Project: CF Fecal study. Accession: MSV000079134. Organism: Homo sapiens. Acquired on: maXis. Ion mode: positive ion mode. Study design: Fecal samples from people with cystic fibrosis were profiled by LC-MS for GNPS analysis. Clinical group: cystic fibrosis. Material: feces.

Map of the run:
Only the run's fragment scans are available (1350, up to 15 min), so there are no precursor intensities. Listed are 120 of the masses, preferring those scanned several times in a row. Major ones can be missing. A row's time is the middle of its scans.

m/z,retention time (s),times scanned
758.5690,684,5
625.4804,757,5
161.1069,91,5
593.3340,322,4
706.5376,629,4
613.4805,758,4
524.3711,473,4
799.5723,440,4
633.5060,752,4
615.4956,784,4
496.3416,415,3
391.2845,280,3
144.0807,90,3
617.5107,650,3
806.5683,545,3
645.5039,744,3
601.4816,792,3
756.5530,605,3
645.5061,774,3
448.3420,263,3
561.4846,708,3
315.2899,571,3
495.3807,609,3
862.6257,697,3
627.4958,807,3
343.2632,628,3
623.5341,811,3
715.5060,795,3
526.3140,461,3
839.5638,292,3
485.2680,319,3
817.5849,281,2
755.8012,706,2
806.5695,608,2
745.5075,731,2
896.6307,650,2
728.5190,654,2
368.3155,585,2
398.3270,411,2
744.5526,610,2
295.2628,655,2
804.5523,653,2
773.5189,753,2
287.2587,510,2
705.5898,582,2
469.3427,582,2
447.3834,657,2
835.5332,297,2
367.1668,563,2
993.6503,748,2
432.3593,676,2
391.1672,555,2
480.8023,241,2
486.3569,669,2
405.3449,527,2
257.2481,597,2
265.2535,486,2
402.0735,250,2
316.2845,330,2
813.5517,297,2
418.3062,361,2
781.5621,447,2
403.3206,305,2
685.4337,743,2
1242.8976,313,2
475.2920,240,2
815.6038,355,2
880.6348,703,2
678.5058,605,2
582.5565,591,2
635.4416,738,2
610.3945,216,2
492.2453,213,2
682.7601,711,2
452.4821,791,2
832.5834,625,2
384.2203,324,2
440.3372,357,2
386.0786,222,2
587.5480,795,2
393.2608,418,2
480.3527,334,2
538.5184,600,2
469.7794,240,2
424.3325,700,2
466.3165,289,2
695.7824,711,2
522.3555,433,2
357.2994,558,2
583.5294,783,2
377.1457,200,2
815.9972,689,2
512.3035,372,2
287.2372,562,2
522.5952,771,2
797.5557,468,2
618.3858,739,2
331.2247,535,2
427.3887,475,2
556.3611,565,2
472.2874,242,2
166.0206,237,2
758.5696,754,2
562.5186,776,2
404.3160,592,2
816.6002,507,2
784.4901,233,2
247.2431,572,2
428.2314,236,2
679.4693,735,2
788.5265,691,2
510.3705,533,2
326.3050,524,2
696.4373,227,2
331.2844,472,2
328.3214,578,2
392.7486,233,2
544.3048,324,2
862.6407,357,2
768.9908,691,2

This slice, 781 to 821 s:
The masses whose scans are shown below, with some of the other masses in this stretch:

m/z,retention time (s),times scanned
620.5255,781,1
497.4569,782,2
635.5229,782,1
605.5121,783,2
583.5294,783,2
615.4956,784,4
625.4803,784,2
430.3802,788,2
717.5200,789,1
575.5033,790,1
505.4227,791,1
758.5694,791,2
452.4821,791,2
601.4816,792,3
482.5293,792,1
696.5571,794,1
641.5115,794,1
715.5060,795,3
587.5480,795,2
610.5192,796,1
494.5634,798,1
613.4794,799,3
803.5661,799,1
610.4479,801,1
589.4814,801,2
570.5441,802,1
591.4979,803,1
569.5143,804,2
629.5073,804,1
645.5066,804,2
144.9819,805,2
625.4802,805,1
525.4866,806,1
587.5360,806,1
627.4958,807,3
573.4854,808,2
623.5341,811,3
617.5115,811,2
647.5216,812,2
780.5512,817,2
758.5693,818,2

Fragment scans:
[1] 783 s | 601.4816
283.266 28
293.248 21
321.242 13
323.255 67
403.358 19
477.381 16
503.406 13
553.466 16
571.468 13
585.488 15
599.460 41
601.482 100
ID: Tentative composition C38H65O5+. A better scan would help confirm this.

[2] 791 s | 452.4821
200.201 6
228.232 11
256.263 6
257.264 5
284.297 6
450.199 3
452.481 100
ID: Tentatively N-hexadecyltetradecanamide, CCCCCCCCCCCCCCCCNC(=O)CCCCCCCCCCCCC or a related isomer (C30H61NO, [M+H]+). Class: Fatty Acyls.
Structure candidates for C30H61NO [M+H]+, most likely first: N-hexadecyltetradecanamide, CCCCCCCCCCCCCCCCNC(=O)CCCCCCCCCCCCC (36%); N-octadecyldodecanamide, CCCCCCCCCCCCCCCCCCNC(=O)CCCCCCCCCCC (33%); N-tetradecylhexadecanamide, CCCCCCCCCCCCCCCC(=O)NCCCCCCCCCCCCCC (11%); other (20%)
Peaks: m/z 200.201 C12H26NO+; m/z 228.232 C14H30NO+; m/z 256.263 C16H34NO+; m/z 452.481 precursor

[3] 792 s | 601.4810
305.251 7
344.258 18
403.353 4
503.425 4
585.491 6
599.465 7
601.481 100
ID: Tentative composition C38H65O5+. A better scan would help confirm this.

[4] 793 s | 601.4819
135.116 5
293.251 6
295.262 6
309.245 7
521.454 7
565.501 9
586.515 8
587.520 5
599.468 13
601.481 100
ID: Tentative composition C38H65O5+.

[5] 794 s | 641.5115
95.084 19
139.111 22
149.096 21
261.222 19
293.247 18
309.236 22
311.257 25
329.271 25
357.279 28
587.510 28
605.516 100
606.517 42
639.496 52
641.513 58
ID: No confident match or formula.

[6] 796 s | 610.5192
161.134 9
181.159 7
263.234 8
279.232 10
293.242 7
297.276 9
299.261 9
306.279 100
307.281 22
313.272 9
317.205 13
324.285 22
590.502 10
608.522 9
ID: Tentative composition C40H68NO3+.
Peaks: m/z 181.159 C12H21O+; m/z 279.232 C18H31O2+; m/z 306.279 C20H36NO+; m/z 313.272 C19H37O3+

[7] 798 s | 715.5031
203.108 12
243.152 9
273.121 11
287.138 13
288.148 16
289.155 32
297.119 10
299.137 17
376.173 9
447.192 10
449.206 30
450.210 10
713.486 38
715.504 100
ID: Tentative formulas, best first: C38H72N2O8P+, score 0.12.

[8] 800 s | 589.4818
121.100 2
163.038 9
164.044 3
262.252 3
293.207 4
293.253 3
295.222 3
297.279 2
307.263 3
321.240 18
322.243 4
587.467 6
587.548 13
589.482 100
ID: Tentative composition C37H65O5+.

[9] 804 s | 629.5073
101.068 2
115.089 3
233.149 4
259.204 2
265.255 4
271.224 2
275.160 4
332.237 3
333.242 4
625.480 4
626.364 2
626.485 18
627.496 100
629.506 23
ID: Tentative composition C38H70NaO5+.

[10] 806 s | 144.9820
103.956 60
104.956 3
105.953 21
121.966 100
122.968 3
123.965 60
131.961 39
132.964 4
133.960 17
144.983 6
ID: Likely inorganic or metal-containing ion.

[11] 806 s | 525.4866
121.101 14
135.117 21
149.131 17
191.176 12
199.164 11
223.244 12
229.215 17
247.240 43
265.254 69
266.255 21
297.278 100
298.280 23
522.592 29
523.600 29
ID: By mass alone: 135.117 C10H15+, 121.101 C9H13+.

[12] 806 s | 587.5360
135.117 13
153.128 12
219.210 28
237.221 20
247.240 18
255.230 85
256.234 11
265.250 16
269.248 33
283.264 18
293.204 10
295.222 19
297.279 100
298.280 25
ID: By mass alone: 135.117 C10H15+.

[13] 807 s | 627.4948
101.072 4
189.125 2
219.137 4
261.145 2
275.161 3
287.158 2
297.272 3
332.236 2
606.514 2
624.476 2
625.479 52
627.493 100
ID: Tentative formulas, best first: C35H67N2O7+, score 0.51. Assuming C35H67N2O7+: fragment formulas: 275.161 C12H23N2O5+, 261.145 C11H21N2O5+, 219.137 C14H19O2+.

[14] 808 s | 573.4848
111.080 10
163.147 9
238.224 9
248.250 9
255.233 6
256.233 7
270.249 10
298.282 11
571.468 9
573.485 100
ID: Composition C35H66NaO4+; not identified further. This ion alone may not settle the call.

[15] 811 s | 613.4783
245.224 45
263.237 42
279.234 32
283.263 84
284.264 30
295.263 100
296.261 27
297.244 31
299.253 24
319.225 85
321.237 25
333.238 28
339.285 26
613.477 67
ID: No annotation.

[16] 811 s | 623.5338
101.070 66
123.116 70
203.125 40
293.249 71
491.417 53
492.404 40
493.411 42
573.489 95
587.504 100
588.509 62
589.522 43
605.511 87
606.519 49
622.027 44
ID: By mass alone: 123.116 C9H15+, 101.070 C4H9N2O+.

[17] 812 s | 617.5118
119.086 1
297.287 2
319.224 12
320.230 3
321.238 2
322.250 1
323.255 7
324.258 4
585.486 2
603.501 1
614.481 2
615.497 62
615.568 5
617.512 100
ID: Likely formula C37H70O5 ([M+Na]+, ion C37H70NaO5+).

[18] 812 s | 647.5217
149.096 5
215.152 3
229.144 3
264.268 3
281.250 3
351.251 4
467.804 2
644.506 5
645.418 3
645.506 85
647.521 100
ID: Tentative formulas, best first: C35H71N2O8+, score 0.17. By mass alone: 149.096 C10H13O+.

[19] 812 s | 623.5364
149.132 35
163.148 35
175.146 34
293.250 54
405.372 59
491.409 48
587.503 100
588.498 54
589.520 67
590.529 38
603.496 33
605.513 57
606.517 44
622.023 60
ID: Neutral losses: H2O + NH3 to 588.498. By mass alone: 163.148 C12H19+, 149.132 C11H17+.

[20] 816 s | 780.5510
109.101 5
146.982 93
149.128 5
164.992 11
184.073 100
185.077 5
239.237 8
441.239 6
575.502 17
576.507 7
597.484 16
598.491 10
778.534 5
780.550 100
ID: Tentative composition C42H80NNaO8P+. Class: Glycerophospholipids.
Peaks: m/z 109.101 C8H13+; m/z 146.982 C2H5NaO4P+; m/z 164.992 C2H7NaO5P+; m/z 239.237 C16H31O+; m/z 598.491 C33H70NNaO4P+; m/z 780.550 precursor

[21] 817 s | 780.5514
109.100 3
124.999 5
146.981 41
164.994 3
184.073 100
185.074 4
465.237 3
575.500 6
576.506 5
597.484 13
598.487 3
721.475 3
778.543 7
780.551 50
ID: Tentative composition C42H80NNaO8P+. Class: Glycerophospholipids.
Peaks: m/z 146.981 C2H5NaO4P+; m/z 780.551 precursor

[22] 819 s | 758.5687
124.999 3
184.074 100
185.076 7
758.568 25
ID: [M+H]+ of PC 34:2, C42H80NO8P.
Peaks: m/z 184.074 C5H15NO4P+; m/z 758.568 precursor

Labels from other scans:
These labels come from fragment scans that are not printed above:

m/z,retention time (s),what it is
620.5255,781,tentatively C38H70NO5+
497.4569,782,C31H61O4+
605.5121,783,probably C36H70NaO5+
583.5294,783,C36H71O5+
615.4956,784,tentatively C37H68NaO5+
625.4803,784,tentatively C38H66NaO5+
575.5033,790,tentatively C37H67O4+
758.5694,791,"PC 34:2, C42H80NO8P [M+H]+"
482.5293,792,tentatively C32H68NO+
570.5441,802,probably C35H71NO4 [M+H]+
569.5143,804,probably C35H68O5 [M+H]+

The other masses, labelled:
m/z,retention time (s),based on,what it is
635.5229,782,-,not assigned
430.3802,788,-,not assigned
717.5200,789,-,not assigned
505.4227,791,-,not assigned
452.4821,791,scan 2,"tentatively N-hexadecyltetradecanamide or an isomer, C30H61NO [M+H]+"
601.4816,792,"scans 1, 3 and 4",tentatively C38H65O5+
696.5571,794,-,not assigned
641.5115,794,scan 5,not assigned
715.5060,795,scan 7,not assigned
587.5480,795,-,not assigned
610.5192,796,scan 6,tentatively C40H68NO3+
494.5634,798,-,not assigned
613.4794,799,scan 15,not assigned
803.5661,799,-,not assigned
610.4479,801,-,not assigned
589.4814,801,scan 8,tentatively C37H65O5+
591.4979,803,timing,probably [M+Na]+ of the molecule that gives 569.5143 (C35H68O5)
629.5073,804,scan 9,tentatively C38H70NaO5+
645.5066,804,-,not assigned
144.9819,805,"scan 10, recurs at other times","probably an inorganic or metal-containing ion (perhaps background, or a peak's tail)"
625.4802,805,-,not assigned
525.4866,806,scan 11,not assigned
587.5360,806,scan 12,not assigned
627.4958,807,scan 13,not assigned
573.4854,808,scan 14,probably C35H66NaO4+
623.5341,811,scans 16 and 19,not assigned
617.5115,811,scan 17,probably C37H70O5 [M+Na]+
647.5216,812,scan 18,not assigned
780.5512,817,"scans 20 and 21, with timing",probably [M+Na]+ of the molecule that gives 758.5693 (PC 34:2)
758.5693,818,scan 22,"PC 34:2, C42H80NO8P [M+H]+"

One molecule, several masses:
- At 804 s, 2 masses probably come from one molecule, C35H68O5: 569.5143 [M+H]+ and 591.4979 [M+Na]+.
- At 818 s, 2 masses probably come from one molecule, PC 34:2 (C42H80NO8P): 758.5693 [M+H]+ and 780.5512 [M+Na]+.